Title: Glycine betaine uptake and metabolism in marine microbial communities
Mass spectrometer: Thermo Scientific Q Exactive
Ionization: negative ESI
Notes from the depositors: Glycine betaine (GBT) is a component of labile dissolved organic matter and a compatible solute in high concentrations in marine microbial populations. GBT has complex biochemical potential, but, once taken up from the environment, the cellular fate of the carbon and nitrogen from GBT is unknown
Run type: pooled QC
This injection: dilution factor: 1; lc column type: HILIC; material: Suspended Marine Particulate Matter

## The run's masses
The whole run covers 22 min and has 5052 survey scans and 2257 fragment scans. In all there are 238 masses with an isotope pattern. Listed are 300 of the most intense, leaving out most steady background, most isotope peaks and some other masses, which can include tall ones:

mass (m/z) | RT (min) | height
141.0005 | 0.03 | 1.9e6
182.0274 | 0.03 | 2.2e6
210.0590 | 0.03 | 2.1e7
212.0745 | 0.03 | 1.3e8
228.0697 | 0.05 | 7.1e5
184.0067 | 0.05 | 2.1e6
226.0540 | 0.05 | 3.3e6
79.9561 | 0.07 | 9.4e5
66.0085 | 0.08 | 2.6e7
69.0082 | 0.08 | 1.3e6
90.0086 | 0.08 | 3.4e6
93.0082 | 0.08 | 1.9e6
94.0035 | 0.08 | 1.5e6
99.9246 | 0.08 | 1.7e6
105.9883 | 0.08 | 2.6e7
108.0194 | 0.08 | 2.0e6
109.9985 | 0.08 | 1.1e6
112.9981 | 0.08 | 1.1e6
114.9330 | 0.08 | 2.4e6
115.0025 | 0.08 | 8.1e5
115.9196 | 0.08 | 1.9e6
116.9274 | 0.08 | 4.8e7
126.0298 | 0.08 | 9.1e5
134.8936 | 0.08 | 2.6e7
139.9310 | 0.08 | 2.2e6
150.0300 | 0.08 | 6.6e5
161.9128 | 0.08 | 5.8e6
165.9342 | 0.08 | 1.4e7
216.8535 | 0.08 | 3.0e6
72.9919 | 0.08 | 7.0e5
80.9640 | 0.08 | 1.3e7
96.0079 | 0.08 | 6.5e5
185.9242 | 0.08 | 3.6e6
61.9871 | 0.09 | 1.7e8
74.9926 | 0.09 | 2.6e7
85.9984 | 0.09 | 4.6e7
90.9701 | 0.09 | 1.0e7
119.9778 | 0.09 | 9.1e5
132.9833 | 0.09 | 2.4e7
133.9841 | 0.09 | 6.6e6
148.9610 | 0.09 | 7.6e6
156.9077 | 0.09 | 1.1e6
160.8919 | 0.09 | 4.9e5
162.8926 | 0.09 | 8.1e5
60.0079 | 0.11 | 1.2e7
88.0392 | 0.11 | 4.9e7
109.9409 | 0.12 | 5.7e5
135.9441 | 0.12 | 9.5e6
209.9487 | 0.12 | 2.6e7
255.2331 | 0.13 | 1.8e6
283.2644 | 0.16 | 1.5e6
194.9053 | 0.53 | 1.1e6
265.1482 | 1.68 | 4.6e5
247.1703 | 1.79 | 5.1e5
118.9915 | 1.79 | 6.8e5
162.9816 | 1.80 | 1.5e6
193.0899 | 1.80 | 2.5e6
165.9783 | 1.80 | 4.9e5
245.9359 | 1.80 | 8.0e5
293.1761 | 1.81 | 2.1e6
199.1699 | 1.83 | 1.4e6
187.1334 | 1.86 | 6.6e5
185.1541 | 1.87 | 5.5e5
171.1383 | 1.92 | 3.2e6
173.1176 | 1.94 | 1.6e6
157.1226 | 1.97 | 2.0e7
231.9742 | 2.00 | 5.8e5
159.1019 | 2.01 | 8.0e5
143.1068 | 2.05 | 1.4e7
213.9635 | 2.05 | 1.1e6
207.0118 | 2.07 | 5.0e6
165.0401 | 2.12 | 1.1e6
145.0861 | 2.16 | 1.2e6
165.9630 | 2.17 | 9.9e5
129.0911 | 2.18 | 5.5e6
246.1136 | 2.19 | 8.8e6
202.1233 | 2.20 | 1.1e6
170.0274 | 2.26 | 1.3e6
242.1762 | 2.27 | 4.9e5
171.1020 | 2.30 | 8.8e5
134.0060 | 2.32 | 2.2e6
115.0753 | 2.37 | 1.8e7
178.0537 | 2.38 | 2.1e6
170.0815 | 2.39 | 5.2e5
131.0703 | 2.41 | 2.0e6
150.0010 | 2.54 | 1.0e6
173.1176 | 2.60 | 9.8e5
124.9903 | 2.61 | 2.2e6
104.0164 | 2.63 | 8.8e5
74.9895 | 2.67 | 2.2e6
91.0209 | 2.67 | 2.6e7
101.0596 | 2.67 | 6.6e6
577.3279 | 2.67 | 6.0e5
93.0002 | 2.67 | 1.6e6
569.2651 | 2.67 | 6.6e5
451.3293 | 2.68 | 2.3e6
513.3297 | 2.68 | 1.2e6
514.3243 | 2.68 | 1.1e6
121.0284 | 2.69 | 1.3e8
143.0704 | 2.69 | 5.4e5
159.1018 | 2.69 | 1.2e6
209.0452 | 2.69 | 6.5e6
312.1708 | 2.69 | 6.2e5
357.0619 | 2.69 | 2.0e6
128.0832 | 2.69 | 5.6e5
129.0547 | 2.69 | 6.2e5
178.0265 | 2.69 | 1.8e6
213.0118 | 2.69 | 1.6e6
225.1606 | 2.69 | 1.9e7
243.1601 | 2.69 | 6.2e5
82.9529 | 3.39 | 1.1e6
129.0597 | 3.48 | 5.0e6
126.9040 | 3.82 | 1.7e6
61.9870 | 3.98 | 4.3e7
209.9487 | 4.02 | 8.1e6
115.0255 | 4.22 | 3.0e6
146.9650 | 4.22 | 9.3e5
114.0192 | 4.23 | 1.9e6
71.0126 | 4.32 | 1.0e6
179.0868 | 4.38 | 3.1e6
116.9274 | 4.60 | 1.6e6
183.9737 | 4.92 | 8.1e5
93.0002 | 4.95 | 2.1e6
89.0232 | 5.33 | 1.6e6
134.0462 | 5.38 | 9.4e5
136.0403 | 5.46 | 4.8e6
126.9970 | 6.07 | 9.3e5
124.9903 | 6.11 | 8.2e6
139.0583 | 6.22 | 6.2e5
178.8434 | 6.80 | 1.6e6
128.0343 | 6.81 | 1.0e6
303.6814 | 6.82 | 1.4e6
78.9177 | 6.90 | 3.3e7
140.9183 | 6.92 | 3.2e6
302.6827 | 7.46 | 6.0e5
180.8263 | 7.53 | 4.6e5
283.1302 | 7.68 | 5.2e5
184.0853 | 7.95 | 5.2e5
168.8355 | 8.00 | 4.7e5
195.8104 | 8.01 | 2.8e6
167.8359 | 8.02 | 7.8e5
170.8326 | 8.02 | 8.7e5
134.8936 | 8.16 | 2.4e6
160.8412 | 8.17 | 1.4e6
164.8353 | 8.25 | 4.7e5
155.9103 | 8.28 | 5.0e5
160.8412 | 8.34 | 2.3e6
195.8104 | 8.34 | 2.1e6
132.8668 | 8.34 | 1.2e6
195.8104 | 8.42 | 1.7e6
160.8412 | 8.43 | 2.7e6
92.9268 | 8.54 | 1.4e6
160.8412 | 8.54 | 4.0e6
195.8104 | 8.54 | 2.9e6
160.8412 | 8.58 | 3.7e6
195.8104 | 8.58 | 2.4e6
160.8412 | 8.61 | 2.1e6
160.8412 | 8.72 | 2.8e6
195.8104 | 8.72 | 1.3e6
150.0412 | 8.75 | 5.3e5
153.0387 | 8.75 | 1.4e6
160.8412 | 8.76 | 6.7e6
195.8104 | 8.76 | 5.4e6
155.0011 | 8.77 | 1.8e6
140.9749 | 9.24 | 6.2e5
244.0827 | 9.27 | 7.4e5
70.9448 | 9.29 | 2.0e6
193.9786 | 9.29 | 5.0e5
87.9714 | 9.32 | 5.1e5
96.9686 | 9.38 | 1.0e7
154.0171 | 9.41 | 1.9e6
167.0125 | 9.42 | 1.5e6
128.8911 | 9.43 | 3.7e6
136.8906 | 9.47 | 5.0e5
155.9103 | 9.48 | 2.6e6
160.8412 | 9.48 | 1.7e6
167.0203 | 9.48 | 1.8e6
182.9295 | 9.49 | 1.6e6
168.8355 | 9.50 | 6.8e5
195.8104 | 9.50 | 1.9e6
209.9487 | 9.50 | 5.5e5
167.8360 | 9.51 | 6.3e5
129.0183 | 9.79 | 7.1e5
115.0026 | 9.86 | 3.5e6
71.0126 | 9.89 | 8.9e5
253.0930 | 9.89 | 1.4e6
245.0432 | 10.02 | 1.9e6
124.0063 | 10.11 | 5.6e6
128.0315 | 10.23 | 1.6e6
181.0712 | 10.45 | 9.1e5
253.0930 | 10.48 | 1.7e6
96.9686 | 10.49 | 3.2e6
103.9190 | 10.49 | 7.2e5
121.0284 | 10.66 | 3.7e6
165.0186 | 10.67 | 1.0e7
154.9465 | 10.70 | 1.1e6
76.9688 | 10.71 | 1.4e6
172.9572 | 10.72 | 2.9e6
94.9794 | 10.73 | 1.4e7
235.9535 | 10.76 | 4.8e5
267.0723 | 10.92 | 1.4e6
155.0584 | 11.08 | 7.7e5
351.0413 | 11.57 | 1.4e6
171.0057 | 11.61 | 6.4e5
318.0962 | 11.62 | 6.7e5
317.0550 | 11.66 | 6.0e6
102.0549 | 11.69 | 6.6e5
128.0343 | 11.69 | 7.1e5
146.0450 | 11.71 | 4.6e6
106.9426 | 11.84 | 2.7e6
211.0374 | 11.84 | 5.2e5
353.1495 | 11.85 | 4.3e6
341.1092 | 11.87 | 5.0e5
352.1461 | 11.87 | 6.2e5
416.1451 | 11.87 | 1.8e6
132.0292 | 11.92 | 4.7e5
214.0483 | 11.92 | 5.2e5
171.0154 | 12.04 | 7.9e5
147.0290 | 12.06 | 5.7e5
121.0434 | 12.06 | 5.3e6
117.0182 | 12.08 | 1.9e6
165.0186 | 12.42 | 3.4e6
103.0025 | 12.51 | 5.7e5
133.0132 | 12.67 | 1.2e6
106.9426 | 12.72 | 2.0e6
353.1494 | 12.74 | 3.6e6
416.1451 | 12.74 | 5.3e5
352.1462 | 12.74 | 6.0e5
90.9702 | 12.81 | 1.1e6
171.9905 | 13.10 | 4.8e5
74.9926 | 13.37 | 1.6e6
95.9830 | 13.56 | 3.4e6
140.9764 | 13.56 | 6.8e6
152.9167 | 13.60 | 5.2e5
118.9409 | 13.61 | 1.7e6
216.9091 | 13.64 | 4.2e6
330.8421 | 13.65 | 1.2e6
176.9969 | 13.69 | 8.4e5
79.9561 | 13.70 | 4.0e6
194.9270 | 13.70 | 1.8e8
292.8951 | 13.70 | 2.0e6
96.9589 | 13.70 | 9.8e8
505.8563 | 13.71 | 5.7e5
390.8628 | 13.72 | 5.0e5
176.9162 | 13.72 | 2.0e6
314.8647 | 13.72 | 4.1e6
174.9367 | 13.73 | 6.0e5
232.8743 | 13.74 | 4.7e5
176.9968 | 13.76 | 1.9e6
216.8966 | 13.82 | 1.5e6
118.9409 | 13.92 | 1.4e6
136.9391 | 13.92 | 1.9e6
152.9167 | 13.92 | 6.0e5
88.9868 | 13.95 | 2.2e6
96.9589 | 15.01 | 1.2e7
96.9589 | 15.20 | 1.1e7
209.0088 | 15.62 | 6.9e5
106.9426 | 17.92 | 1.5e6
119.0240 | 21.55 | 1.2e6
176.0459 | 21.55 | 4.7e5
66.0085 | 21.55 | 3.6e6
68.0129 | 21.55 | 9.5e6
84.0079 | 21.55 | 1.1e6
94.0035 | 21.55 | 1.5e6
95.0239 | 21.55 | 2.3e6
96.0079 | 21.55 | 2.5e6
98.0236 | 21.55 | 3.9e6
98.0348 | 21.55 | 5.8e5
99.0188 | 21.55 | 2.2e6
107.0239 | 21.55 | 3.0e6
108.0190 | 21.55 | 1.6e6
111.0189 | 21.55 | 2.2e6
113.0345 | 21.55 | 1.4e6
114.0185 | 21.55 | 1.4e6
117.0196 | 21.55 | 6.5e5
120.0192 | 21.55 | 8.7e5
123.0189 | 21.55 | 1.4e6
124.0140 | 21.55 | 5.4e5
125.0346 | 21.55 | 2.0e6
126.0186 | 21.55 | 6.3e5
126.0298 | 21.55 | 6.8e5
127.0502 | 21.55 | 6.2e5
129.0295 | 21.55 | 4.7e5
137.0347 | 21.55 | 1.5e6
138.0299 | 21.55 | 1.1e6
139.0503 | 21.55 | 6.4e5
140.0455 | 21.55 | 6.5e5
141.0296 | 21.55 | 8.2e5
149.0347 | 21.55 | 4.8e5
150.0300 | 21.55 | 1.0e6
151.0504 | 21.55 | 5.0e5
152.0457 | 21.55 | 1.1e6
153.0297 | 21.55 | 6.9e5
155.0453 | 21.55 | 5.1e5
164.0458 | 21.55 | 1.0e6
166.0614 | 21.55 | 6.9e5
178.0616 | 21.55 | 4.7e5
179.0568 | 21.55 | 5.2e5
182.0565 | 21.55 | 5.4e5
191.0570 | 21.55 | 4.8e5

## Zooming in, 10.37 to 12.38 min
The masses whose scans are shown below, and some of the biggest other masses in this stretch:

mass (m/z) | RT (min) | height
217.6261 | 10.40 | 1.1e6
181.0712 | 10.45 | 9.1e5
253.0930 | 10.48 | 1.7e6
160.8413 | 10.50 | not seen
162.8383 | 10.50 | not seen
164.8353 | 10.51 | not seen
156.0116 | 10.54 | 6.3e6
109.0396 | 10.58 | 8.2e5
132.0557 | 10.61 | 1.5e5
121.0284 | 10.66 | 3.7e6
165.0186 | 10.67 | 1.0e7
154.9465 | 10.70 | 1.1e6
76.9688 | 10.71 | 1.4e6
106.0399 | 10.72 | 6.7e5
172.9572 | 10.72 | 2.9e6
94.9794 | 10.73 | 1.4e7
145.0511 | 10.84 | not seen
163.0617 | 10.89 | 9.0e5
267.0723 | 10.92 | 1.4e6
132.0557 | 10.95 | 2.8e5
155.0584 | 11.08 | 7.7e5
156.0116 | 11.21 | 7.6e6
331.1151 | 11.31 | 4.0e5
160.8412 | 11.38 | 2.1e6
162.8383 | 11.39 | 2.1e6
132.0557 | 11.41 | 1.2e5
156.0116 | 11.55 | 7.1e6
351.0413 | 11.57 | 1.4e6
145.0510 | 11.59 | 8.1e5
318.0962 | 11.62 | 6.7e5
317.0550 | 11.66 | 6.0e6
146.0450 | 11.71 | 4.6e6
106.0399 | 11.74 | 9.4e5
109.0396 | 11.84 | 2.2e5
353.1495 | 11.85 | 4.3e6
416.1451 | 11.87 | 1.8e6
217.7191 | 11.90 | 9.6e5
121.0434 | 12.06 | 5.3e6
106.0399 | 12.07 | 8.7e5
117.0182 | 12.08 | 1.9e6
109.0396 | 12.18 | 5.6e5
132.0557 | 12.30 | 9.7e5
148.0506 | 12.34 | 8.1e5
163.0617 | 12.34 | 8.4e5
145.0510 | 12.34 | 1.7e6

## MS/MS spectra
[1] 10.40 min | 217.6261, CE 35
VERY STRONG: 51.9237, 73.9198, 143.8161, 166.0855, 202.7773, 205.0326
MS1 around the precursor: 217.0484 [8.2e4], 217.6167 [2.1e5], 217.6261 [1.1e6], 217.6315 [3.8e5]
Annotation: Reads as inorganic or metal-containing ion.

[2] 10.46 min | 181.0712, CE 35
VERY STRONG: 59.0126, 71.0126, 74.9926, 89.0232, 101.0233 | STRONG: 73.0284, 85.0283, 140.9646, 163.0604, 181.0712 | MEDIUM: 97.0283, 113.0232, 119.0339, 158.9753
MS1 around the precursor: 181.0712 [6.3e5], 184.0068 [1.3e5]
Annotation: Tentative: Mannitol (C6H14O6, [M-H]-), C(O)(CO)C(O)C(O)C(O)CO, or a close isomer. (Organic oxygen compounds / Organooxygen compounds).
Assigned peaks:
181.0712: C6H13O6- (precursor)
119.0339: C4H7O4- (C2H6O2 lost)
113.0232: C5H5O3-
101.0233: C4H5O3-
89.0232: C3H5O3- (C3H8O3 lost)
85.0283: C4H5O2-
73.0284: C3H5O2-
71.0126: C3H3O2-
59.0126: C2H3O2-

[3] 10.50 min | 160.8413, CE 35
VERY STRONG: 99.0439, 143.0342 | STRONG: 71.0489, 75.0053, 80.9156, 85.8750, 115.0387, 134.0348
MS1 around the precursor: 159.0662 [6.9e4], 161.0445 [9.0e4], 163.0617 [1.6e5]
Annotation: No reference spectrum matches. Formula: undetermined.

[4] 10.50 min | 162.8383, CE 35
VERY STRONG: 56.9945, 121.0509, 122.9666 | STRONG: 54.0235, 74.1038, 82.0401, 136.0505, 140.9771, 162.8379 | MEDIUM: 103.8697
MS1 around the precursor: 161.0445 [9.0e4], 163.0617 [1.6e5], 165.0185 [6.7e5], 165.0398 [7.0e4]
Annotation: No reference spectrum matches. Formula: undetermined.

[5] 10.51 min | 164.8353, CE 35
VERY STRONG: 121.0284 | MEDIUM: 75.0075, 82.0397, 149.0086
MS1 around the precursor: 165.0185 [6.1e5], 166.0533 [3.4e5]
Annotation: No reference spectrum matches. Formula: undetermined.

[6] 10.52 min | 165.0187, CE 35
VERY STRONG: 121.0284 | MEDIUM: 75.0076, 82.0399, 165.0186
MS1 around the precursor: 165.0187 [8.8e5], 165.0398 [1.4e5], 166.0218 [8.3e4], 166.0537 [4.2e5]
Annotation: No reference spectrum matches. Tentative formulas, best first: C8H5O4-, score 0.69. Top candidate: [M-H]- of C8H6O4. Mass differences fit CO2 to 121.0284.

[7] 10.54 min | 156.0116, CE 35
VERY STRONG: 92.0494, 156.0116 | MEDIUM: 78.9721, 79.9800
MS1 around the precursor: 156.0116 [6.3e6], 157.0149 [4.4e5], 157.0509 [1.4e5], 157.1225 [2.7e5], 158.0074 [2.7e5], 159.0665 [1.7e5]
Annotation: Benzenesulfonamide, C6H7NO2S, [M-H]-, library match (level 2). SMILES N=S(=O)(O)c1ccccc1.
Assigned peaks:
156.0116: C6H6NO2S- (precursor)
92.0494: C6H6N- (O2S lost)

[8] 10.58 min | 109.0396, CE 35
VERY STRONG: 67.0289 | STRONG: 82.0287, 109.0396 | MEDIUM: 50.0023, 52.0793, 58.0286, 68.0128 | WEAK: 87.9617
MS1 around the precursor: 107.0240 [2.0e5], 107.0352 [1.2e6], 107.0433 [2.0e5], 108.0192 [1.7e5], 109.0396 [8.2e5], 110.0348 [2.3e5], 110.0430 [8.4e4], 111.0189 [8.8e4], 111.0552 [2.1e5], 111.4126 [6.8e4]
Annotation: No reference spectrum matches. Formula: undetermined. Mass differences fit HCN to 82.0287, C2H2O to 67.0289.

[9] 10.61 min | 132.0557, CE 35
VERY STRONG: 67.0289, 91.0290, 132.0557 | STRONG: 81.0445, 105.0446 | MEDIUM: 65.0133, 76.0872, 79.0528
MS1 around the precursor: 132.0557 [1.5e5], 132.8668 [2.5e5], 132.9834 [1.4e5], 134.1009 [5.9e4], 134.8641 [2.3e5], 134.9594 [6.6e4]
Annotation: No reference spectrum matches. Tentative formulas, best first: C7H6N3-, score 0.85. Top candidate: [M-H]- of C7H7N3. Under C7H6N3-: assigned ions: 105.0446 C6H5N2-, 91.0290 C5H3N2-, 67.0289 C3H3N2-, 65.0133 C3HN2-. Mass differences fit HCN to 105.0446.

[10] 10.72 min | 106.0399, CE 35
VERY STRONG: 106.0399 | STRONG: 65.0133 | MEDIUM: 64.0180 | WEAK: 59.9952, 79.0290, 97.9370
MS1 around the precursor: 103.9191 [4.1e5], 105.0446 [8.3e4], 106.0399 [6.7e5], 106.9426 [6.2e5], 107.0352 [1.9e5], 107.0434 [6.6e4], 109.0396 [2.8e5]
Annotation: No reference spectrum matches. Formula: undetermined. Mass differences fit HCN to 79.0290.

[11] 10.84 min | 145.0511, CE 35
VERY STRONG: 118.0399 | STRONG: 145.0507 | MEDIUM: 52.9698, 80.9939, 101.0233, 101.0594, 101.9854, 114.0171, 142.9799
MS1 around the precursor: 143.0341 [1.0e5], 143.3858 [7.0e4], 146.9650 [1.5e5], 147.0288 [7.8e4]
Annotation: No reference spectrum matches. Tentative formulas, best first: C7H5N4-, score 0.60. Top candidate: [M-H]- of C7H6N4. Mass differences fit HCN to 118.0399.

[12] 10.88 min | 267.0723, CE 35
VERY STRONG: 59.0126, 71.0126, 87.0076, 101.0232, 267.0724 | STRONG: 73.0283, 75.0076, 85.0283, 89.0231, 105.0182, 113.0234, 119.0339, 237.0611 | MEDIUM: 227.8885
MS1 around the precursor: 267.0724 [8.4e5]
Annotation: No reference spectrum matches. Formula: undetermined. Mass differences fit CH2O to 237.0611.

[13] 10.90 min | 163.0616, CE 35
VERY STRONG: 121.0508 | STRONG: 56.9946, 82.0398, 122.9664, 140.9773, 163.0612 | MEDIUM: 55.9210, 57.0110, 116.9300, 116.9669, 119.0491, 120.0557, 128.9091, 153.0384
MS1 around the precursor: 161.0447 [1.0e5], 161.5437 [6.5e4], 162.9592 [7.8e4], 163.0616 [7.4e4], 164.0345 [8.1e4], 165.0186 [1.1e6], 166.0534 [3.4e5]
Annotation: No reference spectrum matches. Formula: undetermined. Mass differences fit C2H2O to 121.0508. The spectrum may be mixed.

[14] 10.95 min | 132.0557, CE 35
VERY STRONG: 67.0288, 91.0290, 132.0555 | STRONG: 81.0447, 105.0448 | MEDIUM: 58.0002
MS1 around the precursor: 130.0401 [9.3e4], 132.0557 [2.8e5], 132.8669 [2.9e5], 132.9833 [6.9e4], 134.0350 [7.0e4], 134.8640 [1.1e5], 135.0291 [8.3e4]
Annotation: Ion C7H6N3-, likely [M-H]- of C7H7N3; structure open.
Structure candidates for C7H7N3 [M-H]-, most likely first:
imidazo[1,2-a]pyridin-5-amine, Nc1cccc2nccn12 (0.09)
1-(1H-pyrrol-2-yl)imidazole, c1c[nH]c(-n2ccnc2)c1 (0.08)
1-(1H-pyrrol-3-yl)imidazole, c1cn(-c2cc[nH]c2)cn1 (0.03)
none of these (0.80)
Assigned peaks:
132.0555: C7H6N3- (precursor)
105.0448: C6H5N2- (HCN lost)
91.0290: C5H3N2- (C2H3N lost)
67.0288: C3H3N2- (C4H3N lost)

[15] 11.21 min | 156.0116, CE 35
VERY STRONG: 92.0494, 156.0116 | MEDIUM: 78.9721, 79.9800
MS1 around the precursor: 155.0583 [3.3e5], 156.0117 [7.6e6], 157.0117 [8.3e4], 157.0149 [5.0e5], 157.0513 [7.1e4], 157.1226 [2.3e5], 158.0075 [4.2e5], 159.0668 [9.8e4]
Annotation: Formula C6H7NO2S ([M-H]-), rings plus double bonds: 4. No structure assigned.
Assigned peaks:
156.0116: C6H6NO2S- (precursor)
92.0494: C6H6N- (O2S lost)

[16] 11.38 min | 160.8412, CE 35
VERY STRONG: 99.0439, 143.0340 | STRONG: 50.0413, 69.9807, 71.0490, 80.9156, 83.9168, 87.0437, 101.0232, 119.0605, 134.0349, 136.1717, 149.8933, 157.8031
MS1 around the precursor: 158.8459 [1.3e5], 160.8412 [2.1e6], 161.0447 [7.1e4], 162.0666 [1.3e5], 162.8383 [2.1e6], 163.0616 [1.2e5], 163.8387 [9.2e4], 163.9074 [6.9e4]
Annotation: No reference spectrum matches. Formula: undetermined.

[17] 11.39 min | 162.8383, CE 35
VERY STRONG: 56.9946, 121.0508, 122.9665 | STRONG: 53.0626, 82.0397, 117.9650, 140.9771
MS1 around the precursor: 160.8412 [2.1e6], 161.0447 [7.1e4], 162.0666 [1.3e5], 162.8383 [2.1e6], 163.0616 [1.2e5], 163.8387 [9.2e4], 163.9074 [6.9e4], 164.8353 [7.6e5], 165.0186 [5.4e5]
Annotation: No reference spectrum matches. Formula: undetermined.

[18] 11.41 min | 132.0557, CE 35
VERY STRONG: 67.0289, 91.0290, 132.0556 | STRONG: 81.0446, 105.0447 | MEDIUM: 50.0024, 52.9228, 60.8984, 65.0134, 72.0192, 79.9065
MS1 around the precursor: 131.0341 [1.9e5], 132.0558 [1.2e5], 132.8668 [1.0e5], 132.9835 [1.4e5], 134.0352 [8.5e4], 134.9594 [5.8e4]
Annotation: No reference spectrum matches. Tentative formulas, best first: C7H6N3-, score 0.84. Top candidate: [M-H]- of C7H7N3. Under C7H6N3-: peaks explained: 105.0447 C6H5N2-, 91.0290 C5H3N2-, 67.0289 C3H3N2-, 65.0134 C3HN2-, 50.0024 C3N-. Mass differences fit HCN to 105.0447.

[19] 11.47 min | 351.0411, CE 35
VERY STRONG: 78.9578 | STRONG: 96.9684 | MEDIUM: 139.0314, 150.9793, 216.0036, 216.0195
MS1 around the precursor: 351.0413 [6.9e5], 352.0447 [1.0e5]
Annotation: Reads as inorganic or metal-containing ion.

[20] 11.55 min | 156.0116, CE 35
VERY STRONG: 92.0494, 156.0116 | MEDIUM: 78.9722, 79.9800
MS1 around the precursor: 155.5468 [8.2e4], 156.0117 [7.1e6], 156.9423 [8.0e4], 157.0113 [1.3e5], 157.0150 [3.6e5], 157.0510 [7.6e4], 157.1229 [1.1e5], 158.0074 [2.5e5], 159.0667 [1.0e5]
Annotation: Ion C6H6NO2S-; neutral C6H7NO2S, RDBE 4; structure open.
Assigned peaks:
156.0116: C6H6NO2S- (precursor)
92.0494: C6H6N- (O2S lost)

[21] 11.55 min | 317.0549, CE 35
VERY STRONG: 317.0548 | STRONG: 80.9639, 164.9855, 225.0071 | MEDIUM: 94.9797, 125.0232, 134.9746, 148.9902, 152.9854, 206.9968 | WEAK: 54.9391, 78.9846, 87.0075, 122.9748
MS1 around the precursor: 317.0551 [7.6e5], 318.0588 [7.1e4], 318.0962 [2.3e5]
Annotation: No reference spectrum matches. Tentative formulas, best first: C10H13N4O6S-, score 0.12.

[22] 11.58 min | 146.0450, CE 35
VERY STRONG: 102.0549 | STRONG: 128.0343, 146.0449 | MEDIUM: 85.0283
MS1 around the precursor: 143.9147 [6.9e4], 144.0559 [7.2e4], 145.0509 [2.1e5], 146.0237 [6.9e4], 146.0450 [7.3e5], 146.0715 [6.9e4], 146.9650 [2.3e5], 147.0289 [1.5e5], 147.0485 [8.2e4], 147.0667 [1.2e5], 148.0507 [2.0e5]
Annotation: [M-H]- of C5H9NO4: glutamic acid, NC(CCC(=O)O)C(=O)O. Class: Carboxylic acids and derivatives.
Structure candidates for C5H9NO4 [M-H]-, most likely first:
glutamic acid, NC(CCC(=O)O)C(=O)O (0.96)
none of these (0.04)
Assigned peaks:
146.0449: C5H8NO4- (precursor)
128.0343: C5H6NO3- (H2O lost)
102.0549: C4H8NO2- (CO2 lost)
85.0283: C4H5O2- (CH3NO2 lost)

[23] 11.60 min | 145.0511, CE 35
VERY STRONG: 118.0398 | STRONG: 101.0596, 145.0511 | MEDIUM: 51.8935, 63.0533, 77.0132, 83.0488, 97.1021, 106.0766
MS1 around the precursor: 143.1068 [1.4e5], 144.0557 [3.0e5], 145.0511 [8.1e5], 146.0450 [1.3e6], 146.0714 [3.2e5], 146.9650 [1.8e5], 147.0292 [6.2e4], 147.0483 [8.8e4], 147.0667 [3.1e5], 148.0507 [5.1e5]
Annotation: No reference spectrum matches. Tentative formulas, best first: C7H5N4-, score 0.77. Top candidate: [M-H]- of C7H6N4. Under C7H5N4-: assigned ions: 118.0398 C6H4N3-, 77.0132 C4HN2-. Mass differences fit HCN to 118.0398.

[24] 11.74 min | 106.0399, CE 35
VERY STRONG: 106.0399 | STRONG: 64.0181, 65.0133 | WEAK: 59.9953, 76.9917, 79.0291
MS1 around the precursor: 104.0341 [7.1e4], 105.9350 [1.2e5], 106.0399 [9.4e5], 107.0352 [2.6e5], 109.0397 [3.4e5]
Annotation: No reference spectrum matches. Formula: undetermined. Mass differences fit HCN to 79.0291.

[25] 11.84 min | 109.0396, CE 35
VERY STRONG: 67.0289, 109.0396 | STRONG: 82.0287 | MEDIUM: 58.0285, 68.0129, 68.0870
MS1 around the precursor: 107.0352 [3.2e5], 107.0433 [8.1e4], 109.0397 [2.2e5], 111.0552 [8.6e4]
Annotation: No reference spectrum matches. Formula: undetermined. Mass differences fit HCN to 82.0287, C2H2O to 67.0289.

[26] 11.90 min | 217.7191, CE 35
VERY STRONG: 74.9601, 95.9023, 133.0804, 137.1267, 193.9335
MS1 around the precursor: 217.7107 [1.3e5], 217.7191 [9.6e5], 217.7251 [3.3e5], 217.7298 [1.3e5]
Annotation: Reads as inorganic or metal-containing ion.

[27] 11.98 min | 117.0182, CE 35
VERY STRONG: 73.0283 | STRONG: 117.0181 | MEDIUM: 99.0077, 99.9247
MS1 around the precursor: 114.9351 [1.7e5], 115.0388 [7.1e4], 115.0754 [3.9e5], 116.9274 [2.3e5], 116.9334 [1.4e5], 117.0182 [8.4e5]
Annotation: [M-H]- of C4H6O4, probably Succinic acid, O=C(O)CCC(=O)O.
Structure candidates for C4H6O4 [M-H]-, most likely first:
Succinic acid, O=C(O)CCC(=O)O (0.72)
none of these (0.28)
Assigned peaks:
117.0181: C4H5O4- (precursor)
99.0077: C4H3O3- (H2O lost)
73.0283: C3H5O2- (CO2 lost)

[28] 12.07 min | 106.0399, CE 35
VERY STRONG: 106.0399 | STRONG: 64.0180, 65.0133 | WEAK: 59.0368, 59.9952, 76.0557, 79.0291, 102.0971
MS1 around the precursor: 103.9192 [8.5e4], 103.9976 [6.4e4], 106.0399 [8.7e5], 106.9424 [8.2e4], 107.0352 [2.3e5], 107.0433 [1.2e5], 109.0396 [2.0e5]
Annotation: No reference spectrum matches. Formula: undetermined. Mass differences fit HCN to 79.0291.

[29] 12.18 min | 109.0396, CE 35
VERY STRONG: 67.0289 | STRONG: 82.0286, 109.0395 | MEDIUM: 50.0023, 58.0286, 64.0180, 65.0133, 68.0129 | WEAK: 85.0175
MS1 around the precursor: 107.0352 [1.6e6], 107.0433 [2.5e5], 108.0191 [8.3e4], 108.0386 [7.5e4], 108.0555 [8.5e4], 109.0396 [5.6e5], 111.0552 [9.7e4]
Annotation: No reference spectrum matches. Formula: undetermined. Mass differences fit HCN to 82.0286, C2H2O to 67.0289.

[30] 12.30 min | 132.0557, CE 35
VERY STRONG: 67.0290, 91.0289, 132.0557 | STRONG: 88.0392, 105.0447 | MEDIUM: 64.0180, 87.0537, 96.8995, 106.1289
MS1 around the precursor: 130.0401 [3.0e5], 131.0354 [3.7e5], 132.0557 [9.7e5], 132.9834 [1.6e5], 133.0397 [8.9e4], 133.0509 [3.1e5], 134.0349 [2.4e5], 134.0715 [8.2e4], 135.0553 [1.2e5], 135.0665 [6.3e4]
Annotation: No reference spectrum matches. Tentative formulas, best first: C7H6N3-, score 0.78. Top candidate: [M-H]- of C7H7N3. Under C7H6N3-: assigned product ions: 105.0447 C6H5N2-, 91.0289 C5H3N2-, 67.0290 C3H3N2-, 64.0180 C4H2N-. Mass differences fit HCN to 105.0447.

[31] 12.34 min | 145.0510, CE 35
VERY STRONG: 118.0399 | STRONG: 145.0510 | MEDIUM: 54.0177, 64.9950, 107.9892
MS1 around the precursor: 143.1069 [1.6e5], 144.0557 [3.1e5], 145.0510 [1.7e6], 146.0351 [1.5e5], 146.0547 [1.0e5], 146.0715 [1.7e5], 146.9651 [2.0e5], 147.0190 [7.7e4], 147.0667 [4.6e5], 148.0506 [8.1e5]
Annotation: Ion C7H5N4-, likely [M-H]- of C7H6N4; structure open.
Assigned peaks:
145.0510: C7H5N4- (precursor)
118.0399: C6H4N3- (HCN lost)

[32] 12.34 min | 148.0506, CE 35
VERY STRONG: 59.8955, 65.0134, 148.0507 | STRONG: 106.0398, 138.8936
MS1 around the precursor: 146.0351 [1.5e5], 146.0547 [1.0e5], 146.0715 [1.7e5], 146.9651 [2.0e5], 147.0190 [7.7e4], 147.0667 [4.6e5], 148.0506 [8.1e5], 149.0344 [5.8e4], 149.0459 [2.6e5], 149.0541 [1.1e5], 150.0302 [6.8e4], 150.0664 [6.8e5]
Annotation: Ion C7H6N3O-, likely [M-H]- of C7H7N3O; structure open.
Assigned peaks:
148.0507: C7H6N3O- (precursor)
106.0398: C5H4N3- (C2H2O lost)
65.0134: C3HN2- (C4H5NO lost)

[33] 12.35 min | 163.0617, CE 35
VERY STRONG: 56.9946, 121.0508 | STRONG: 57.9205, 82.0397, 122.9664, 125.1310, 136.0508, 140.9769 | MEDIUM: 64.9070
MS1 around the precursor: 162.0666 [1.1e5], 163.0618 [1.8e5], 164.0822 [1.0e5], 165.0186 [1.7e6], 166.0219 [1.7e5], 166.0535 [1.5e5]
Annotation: The ion is C7H7N4O-. Another ion of the same compound would help confirm this. Much of the strong signal is not assigned to this ion.

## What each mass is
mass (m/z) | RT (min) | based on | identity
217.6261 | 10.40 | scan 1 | probably an inorganic or metal-containing ion
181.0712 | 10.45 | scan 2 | tentatively Mannitol or an isomer, C6H14O6 [M-H]-
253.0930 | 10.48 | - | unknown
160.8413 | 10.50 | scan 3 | unknown
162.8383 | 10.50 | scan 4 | unknown
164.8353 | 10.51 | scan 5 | unknown
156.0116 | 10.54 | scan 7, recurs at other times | putatively Benzenesulfonamide, C6H7NO2S [M-H]- (perhaps background, or a peak's tail)
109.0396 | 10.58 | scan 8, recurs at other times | unknown (perhaps background, or a peak's tail)
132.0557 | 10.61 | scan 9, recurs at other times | unknown (perhaps background, or a peak's tail)
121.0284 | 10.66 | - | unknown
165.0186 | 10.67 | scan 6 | unknown
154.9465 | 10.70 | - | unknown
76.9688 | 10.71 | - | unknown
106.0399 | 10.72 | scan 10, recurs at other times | unknown (perhaps background, or a peak's tail)
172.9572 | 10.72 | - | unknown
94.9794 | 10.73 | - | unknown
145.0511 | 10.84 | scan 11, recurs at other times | unknown (perhaps background, or a peak's tail)
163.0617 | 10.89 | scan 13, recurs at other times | unknown (perhaps background, or a peak's tail)
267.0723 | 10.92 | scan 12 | unknown
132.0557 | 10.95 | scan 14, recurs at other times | probably C7H7N3 [M-H]- (perhaps background, or a peak's tail)
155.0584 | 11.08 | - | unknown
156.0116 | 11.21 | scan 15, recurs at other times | probably C6H7NO2S [M-H]- (perhaps background, or a peak's tail)
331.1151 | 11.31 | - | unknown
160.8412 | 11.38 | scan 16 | unknown
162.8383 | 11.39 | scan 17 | unknown
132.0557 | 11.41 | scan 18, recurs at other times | unknown (perhaps background, or a peak's tail)
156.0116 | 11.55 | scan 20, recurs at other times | C6H6NO2S- (perhaps background, or a peak's tail)
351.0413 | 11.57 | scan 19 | probably an inorganic or metal-containing ion
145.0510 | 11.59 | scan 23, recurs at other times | unknown (perhaps background, or a peak's tail)
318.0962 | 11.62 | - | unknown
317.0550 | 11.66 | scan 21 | unknown
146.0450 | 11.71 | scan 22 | glutamic acid, C5H9NO4 [M-H]-
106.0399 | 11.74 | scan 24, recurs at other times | unknown (perhaps background, or a peak's tail)
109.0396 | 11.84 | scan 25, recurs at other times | unknown (perhaps background, or a peak's tail)
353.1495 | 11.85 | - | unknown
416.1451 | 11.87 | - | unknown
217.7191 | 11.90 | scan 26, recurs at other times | probably an inorganic or metal-containing ion (perhaps background, or a peak's tail)
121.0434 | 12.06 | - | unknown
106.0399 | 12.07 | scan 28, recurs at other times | unknown (perhaps background, or a peak's tail)
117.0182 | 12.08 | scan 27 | likely Succinic acid, C4H6O4 [M-H]-
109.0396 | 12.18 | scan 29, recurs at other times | unknown (perhaps background, or a peak's tail)
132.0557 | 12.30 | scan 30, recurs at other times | unknown (perhaps background, or a peak's tail)
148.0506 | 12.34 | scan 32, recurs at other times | probably C7H7N3O [M-H]- (perhaps background, or a peak's tail)
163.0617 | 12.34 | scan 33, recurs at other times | probably C7H7N4O- (the spectrum may be mixed) (perhaps background, or a peak's tail)
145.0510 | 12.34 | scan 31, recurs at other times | probably C7H6N4 [M-H]- (perhaps background, or a peak's tail)